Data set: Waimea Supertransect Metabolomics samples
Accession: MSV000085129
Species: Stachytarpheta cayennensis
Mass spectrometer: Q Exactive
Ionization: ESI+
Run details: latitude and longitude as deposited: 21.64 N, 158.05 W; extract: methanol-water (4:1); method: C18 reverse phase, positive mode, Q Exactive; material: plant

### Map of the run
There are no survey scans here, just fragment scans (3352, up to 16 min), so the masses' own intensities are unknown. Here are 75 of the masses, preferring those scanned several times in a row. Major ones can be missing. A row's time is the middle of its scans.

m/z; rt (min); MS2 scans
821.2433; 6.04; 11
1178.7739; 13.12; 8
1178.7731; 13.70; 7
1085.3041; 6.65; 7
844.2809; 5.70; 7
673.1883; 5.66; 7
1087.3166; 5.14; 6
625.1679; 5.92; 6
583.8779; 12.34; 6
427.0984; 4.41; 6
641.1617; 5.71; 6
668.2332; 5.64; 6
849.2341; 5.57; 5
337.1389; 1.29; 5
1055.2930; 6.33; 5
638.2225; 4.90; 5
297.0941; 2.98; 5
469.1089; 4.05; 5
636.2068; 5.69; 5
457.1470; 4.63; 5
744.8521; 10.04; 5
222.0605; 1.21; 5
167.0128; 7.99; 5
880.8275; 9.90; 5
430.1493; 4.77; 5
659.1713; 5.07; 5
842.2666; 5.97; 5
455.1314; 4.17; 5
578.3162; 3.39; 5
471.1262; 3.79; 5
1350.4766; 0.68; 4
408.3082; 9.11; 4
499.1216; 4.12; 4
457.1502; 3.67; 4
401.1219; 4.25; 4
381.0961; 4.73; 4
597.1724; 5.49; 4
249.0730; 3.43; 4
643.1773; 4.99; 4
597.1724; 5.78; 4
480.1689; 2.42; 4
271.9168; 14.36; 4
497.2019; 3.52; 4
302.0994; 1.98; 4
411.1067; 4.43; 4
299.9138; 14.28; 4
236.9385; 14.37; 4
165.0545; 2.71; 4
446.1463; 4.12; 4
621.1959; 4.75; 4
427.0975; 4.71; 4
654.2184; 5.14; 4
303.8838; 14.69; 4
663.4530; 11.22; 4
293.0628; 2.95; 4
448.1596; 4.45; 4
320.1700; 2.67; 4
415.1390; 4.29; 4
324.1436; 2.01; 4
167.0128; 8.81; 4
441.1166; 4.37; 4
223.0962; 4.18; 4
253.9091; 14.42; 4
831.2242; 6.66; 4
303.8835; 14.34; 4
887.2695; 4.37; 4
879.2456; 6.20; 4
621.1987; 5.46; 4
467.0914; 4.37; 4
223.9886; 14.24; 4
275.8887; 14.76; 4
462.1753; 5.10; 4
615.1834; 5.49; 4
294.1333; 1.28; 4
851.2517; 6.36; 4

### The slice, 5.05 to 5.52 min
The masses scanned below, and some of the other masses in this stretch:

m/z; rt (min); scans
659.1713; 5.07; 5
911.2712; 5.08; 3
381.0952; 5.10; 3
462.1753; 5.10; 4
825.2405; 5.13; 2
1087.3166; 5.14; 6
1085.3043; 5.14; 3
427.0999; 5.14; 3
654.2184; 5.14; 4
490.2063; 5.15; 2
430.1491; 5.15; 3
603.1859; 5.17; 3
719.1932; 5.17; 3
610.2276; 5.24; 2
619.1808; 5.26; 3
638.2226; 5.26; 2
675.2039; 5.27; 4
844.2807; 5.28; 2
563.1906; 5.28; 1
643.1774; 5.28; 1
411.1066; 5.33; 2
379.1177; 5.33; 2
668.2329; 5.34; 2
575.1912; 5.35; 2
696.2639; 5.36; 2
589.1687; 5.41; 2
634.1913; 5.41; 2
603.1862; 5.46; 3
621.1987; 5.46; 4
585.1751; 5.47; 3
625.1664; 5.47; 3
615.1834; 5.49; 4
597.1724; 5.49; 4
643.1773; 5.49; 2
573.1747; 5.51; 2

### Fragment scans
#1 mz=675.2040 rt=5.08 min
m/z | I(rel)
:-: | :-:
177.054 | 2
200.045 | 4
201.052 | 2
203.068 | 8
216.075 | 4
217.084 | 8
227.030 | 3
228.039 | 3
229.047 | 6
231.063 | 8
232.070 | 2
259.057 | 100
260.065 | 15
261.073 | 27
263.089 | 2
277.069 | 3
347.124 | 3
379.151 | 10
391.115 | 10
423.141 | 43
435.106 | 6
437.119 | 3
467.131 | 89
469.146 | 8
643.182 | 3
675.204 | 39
Likely formula C34H36O13 ([M+Na]+, ion C34H36NaO13+).
Annotated peaks:
- m/z 203.068 C10H12NaO3+
- m/z 217.084 C11H14NaO3+
- m/z 229.047 C11H10NaO4+
- m/z 231.063 C11H12NaO4+
- m/z 259.057 C12H12NaO5+
- m/z 260.065 C12H13NaO5+•
- m/z 261.073 C12H14NaO5+
- m/z 391.115 C21H20NaO6+
- m/z 423.141 C22H24NaO7+
- m/z 435.106 C22H20NaO8+
- m/z 467.131 C23H24NaO9+
- m/z 469.146 C32H21O4+
- m/z 675.204 C34H36NaO13+ precursor

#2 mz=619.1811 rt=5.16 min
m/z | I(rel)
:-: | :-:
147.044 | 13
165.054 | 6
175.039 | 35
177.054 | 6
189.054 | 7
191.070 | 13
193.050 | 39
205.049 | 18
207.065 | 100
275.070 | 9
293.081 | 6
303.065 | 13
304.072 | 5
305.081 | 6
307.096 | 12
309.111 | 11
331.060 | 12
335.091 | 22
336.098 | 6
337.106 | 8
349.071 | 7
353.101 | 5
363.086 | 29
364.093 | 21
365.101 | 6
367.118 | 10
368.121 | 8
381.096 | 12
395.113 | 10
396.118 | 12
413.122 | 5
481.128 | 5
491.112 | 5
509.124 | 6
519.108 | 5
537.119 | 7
Tentative composition C33H31O12+.
Annotated peaks:
- m/z 147.044 C9H7O2+
- m/z 165.054 C9H9O3+
- m/z 175.039 C10H7O3+
- m/z 177.054 C10H9O3+
- m/z 189.054 C11H9O3+
- m/z 191.070 C11H11O3+
- m/z 193.050 C10H9O4+
- m/z 205.049 C11H9O4+
- m/z 207.065 C11H11O4+
- m/z 275.070 C18H11O3+
- m/z 293.081 C18H13O4+
- m/z 303.065 C19H11O4+
- m/z 305.081 C19H13O4+
- m/z 307.096 C19H15O4+
- m/z 331.060 C20H11O5+
- m/z 335.091 C20H15O5+
- m/z 349.071 C20H13O6+
- m/z 353.101 C20H17O6+
- m/z 363.086 C21H15O6+
- m/z 365.101 C21H17O6+
- m/z 367.118 C21H19O6+
- m/z 381.096 C21H17O7+
- m/z 395.113 C22H19O7+
- m/z 413.122 C22H21O8+
- m/z 481.128 C29H21O7+ (loss of C4H10O5)
- m/z 491.112 C30H19O7+
- m/z 509.124 C30H21O8+
- m/z 519.108 C31H19O8+
- m/z 537.119 C31H21O9+

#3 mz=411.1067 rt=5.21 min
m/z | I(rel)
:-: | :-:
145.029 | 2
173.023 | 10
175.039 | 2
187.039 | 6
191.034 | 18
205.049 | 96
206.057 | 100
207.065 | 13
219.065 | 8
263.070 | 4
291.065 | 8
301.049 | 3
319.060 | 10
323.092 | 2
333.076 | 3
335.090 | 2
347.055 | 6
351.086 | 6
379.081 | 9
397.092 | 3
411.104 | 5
Tentative composition C22H19O8+.
Annotated peaks:
- m/z 187.039 C11H7O3+
- m/z 191.034 C10H7O4+
- m/z 205.049 C11H9O4+
- m/z 206.057 C11H10O4+•
- m/z 207.065 C11H11O4+
- m/z 219.065 C12H11O4+ (loss of C10H8O4)
- m/z 291.065 C18H11O4+ (loss of C4H8O4)
- m/z 319.060 C19H11O5+ (loss of C3H8O3)
- m/z 347.055 C20H11O6+
- m/z 351.086 C20H15O6+ (loss of C2H4O2)
- m/z 379.081 C21H15O7+ (loss of CH4O)
- m/z 411.104 C22H19O8+ precursor

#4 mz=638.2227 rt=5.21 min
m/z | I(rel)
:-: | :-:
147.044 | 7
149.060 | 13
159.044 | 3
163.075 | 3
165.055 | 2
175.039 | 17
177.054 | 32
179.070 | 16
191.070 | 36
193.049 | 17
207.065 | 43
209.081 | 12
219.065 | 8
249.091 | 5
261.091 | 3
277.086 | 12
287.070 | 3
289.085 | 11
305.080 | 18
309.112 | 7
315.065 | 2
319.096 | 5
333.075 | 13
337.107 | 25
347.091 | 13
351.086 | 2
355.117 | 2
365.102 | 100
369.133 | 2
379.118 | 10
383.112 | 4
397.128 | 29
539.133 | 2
Likely formula C33H32O12 ([M+NH4]+, ion C33H36NO12+).
Annotated peaks:
- m/z 147.044 C9H7O2+
- m/z 149.060 C9H9O2+
- m/z 175.039 C10H7O3+
- m/z 177.054 C10H9O3+
- m/z 179.070 C10H11O3+
- m/z 191.070 C11H11O3+
- m/z 193.049 C10H9O4+
- m/z 207.065 C11H11O4+
- m/z 209.081 C11H13O4+
- m/z 219.065 C12H11O4+
- m/z 249.091 C17H13O2+
- m/z 277.086 C18H13O3+
- m/z 289.085 C19H13O3+
- m/z 305.080 C19H13O4+
- m/z 333.075 C20H13O5+
- m/z 337.107 C20H17O5+
- m/z 347.091 C21H15O5+
- m/z 365.102 C21H17O6+
- m/z 379.118 C22H19O6+
- m/z 383.112 C21H19O7+
- m/z 397.128 C22H21O7+

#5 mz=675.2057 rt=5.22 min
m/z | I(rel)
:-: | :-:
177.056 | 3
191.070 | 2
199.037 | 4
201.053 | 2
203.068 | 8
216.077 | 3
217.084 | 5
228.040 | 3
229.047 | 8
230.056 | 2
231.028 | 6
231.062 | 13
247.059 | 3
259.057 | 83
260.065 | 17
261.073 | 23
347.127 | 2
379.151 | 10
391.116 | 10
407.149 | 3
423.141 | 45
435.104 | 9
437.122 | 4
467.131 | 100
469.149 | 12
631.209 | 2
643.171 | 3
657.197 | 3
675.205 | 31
Likely formula C34H36O13 ([M+Na]+, ion C34H36NaO13+).
Annotated peaks:
- m/z 203.068 C10H12NaO3+
- m/z 217.084 C11H14NaO3+
- m/z 229.047 C11H10NaO4+
- m/z 231.028 C10H8NaO5+
- m/z 231.062 C11H12NaO4+
- m/z 259.057 C12H12NaO5+
- m/z 260.065 C12H13NaO5+•
- m/z 261.073 C12H14NaO5+
- m/z 379.151 C21H24NaO5+
- m/z 391.116 C21H20NaO6+
- m/z 423.141 C22H24NaO7+
- m/z 467.131 C23H24NaO9+
- m/z 675.205 C34H36NaO13+ precursor

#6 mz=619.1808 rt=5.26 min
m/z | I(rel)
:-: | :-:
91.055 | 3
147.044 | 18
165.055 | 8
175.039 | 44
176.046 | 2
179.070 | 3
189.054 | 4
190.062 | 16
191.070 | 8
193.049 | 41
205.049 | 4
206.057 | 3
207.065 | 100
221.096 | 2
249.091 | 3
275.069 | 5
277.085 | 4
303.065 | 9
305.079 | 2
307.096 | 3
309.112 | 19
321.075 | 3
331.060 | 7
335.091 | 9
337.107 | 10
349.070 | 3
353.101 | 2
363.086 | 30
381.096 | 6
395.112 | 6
Tentative composition C33H31O12+.
Annotated peaks:
- m/z 147.044 C9H7O2+
- m/z 165.055 C9H9O3+
- m/z 175.039 C10H7O3+
- m/z 189.054 C11H9O3+
- m/z 190.062 C11H10O3+•
- m/z 191.070 C11H11O3+
- m/z 193.049 C10H9O4+
- m/z 205.049 C11H9O4+
- m/z 207.065 C11H11O4+
- m/z 303.065 C19H11O4+
- m/z 309.112 C19H17O4+
- m/z 331.060 C20H11O5+
- m/z 335.091 C20H15O5+
- m/z 337.107 C20H17O5+
- m/z 363.086 C21H15O6+
- m/z 395.112 C22H19O7+

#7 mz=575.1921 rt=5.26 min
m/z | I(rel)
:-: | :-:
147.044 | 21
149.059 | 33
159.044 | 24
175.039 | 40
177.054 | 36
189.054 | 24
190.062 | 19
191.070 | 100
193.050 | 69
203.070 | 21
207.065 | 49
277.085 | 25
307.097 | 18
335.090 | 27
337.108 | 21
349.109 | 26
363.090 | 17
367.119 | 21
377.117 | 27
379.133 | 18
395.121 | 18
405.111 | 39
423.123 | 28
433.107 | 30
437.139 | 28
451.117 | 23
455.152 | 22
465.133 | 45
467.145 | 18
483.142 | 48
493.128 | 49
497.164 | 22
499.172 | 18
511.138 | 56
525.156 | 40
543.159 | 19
Likely formula C32H30O10 ([M+H]+, ion C32H31O10+). This scan alone may not settle the call.
Annotated peaks:
- m/z 147.044 C9H7O2+
- m/z 149.059 C9H9O2+
- m/z 159.044 C10H7O2+
- m/z 175.039 C10H7O3+
- m/z 177.054 C10H9O3+
- m/z 189.054 C11H9O3+
- m/z 190.062 C11H10O3+•
- m/z 191.070 C11H11O3+
- m/z 193.050 C10H9O4+
- m/z 203.070 C12H11O3+
- m/z 207.065 C11H11O4+
- m/z 307.097 C19H15O4+
- m/z 337.108 C20H17O5+
- m/z 367.119 C21H19O6+
- m/z 377.117 C26H17O3+ (loss of C6H14O7)
- m/z 379.133 C26H19O3+ (loss of C6H12O7)
- m/z 423.123 C27H19O5+ (loss of C5H12O5)
- m/z 437.139 C28H21O5+ (loss of C4H10O5)
- m/z 465.133 C29H21O6+
- m/z 493.128 C30H21O7+
- m/z 511.138 C30H23O8+
- m/z 525.156 C31H25O8+

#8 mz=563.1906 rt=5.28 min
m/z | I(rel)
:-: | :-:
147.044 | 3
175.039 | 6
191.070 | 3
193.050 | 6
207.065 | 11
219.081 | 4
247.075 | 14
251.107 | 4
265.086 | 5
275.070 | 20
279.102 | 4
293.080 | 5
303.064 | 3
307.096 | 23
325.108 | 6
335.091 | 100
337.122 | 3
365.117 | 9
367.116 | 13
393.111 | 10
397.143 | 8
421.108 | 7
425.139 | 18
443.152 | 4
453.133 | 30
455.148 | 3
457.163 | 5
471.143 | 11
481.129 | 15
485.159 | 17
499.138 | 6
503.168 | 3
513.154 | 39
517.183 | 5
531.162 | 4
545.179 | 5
Tentative composition C31H31O10+.
Annotated peaks:
- m/z 175.039 C10H7O3+
- m/z 193.050 C10H9O4+
- m/z 207.065 C11H11O4+
- m/z 219.081 C16H11O+
- m/z 247.075 C17H11O2+
- m/z 265.086 C17H13O3+
- m/z 275.070 C18H11O3+
- m/z 279.102 C18H15O3+
- m/z 293.080 C18H13O4+
- m/z 307.096 C19H15O4+
- m/z 325.108 C19H17O5+
- m/z 335.091 C20H15O5+
- m/z 365.117 C25H17O3+ (loss of C6H14O7)
- m/z 397.143 C26H21O4+ (loss of C5H10O6)
- m/z 425.139 C27H21O5+ (loss of C4H10O5)
- m/z 453.133 C28H21O6+
- m/z 471.143 C28H23O7+ (loss of C3H8O3)
- m/z 481.129 C29H21O7+
- m/z 485.159 C29H25O7+ (loss of C2H6O3)
- m/z 499.138 C29H23O8+
- m/z 513.154 C30H25O8+

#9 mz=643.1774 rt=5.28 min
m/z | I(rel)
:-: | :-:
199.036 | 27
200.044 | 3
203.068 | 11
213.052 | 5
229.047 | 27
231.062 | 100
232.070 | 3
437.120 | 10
Elutes with scan 4, and together they fit one molecule, C33H32O12, as [M+NH4]+ there and [M+Na]+ here. The ion is then C33H32NaO12+.
Annotated peaks:
- m/z 199.036 C10H8NaO3+
- m/z 203.068 C10H12NaO3+
- m/z 213.052 C11H10NaO3+
- m/z 229.047 C11H10NaO4+
- m/z 231.062 C11H12NaO4+
- m/z 437.120 C31H17O3+

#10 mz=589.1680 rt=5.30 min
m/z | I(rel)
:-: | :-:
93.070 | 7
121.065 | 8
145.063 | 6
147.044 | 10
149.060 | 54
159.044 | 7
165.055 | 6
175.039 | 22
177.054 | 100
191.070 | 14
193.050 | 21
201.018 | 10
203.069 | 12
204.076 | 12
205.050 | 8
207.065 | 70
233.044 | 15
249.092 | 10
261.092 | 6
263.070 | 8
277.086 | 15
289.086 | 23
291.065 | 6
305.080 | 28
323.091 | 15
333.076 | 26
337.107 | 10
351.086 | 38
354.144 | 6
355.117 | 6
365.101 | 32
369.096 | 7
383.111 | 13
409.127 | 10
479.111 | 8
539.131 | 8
By mass alone: 121.065 C8H9O+, 93.070 C7H9+.

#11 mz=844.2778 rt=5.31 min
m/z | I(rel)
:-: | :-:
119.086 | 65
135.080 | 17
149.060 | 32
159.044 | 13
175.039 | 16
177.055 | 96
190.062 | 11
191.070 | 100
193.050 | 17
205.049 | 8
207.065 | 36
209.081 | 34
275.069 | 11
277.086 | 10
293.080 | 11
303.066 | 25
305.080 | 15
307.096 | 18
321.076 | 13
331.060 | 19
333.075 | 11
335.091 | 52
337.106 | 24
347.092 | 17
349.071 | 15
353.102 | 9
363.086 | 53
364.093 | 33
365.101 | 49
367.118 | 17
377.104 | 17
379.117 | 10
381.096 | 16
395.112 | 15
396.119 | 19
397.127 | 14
By mass alone: 135.080 C9H11O+, 119.086 C9H11+.

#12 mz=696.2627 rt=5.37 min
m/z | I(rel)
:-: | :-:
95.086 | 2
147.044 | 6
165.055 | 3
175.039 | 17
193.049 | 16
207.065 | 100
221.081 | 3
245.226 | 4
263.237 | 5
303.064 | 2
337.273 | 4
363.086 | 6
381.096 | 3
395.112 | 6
Formula candidates: C29H47NO16P+ 0.30.

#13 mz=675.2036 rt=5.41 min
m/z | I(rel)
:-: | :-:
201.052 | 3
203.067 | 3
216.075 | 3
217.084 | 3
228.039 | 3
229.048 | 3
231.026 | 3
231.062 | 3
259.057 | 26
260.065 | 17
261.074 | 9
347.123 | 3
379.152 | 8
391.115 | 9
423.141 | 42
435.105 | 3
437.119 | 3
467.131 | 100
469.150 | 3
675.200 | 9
Likely formula C34H36O13 ([M+Na]+, ion C34H36NaO13+).
Annotated peaks:
- m/z 259.057 C12H12NaO5+
- m/z 260.065 C12H13NaO5+•
- m/z 261.074 C12H14NaO5+
- m/z 379.152 C21H24NaO5+
- m/z 391.115 C21H20NaO6+
- m/z 423.141 C22H24NaO7+
- m/z 467.131 C23H24NaO9+
- m/z 675.200 C34H36NaO13+ precursor

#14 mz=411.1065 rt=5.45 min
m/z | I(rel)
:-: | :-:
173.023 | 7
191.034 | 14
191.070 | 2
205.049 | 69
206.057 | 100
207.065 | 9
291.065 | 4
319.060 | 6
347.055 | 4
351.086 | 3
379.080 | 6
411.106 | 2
Tentative composition C22H19O8+.
Annotated peaks:
- m/z 191.034 C10H7O4+
- m/z 205.049 C11H9O4+
- m/z 206.057 C11H10O4+•
- m/z 207.065 C11H11O4+
- m/z 291.065 C18H11O4+ (loss of C4H8O4)
- m/z 319.060 C19H11O5+ (loss of C3H8O3)
- m/z 347.055 C20H11O6+
- m/z 411.106 C22H19O8+ precursor

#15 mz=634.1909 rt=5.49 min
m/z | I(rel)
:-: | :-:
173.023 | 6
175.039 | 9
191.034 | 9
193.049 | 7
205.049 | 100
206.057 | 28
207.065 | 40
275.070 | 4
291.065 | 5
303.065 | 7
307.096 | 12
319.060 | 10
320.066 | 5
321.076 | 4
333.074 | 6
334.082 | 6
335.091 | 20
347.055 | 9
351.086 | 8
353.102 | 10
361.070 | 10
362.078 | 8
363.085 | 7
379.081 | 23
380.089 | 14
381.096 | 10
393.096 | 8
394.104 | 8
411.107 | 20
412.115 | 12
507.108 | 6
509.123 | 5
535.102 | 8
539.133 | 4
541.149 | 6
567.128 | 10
Tentative composition C33H32NO12+.
Annotated peaks:
- m/z 175.039 C10H7O3+
- m/z 191.034 C10H7O4+
- m/z 193.049 C10H9O4+
- m/z 205.049 C11H9O4+
- m/z 206.057 C11H10O4+•
- m/z 207.065 C11H11O4+
- m/z 275.070 C18H11O3+
- m/z 291.065 C18H11O4+
- m/z 303.065 C19H11O4+
- m/z 307.096 C19H15O4+
- m/z 319.060 C19H11O5+
- m/z 321.076 C19H13O5+
- m/z 335.091 C20H15O5+
- m/z 347.055 C20H11O6+
- m/z 351.086 C20H15O6+
- m/z 353.102 C20H17O6+
- m/z 361.070 C21H13O6+
- m/z 380.089 C21H16O7+•
- m/z 381.096 C21H17O7+
- m/z 393.096 C22H17O7+
- m/z 411.107 C22H19O8+
- m/z 412.115 C22H20O8+•
- m/z 507.108 C30H19O8+
- m/z 509.123 C30H21O8+
- m/z 535.102 C31H19O9+
- m/z 539.133 C31H23O9+
- m/z 541.149 C31H25O9+ (loss of C2H7NO3)
- m/z 567.128 C32H23O10+

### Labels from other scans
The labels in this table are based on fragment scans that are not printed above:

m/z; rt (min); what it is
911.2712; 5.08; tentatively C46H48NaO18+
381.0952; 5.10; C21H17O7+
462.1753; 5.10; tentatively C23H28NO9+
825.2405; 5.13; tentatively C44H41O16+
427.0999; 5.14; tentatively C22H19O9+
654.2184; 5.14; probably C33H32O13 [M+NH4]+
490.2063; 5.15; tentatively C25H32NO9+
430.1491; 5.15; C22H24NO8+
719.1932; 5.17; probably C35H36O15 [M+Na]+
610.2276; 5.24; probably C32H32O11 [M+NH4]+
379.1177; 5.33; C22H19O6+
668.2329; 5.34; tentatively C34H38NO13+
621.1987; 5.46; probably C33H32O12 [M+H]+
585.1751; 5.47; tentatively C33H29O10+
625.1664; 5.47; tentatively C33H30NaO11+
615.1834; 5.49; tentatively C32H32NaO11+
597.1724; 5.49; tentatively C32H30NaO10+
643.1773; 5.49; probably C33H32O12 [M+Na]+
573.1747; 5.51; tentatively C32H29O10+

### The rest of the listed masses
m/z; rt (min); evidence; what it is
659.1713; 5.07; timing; probably [M+Na]+ of the molecule that gives 654.2184 (C33H32O13)
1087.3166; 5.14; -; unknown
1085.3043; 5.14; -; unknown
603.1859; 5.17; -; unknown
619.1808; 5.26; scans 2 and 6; tentatively C33H31O12+
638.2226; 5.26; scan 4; probably C33H32O12 [M+NH4]+
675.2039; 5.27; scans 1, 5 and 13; probably C34H36O13 [M+Na]+
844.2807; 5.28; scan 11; unknown
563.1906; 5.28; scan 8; tentatively C31H31O10+
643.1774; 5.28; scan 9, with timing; probably [M+Na]+ of the molecule that gives 638.2226 (C33H32O12)
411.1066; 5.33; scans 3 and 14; tentatively C22H19O8+
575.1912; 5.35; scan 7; probably C32H30O10 [M+H]+
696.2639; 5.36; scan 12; unknown
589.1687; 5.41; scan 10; unknown
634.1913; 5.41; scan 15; tentatively C33H32NO12+
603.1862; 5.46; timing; probably [M+H-H2O]+ of the molecule that gives 621.1987 (C33H32O12)

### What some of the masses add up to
- At 5.14 min, 2 masses probably come from one molecule, C33H32O13: 654.2184 [M+NH4]+ and 659.1713 [M+Na]+.
- At 5.26 min, 2 masses probably come from one molecule, C33H32O12: 638.2226 [M+NH4]+ and 643.1774 [M+Na]+.
- At 5.46 min, 2 masses probably come from one molecule, C33H32O12: 621.1987 [M+H]+ and 603.1862 [M+H-H2O]+.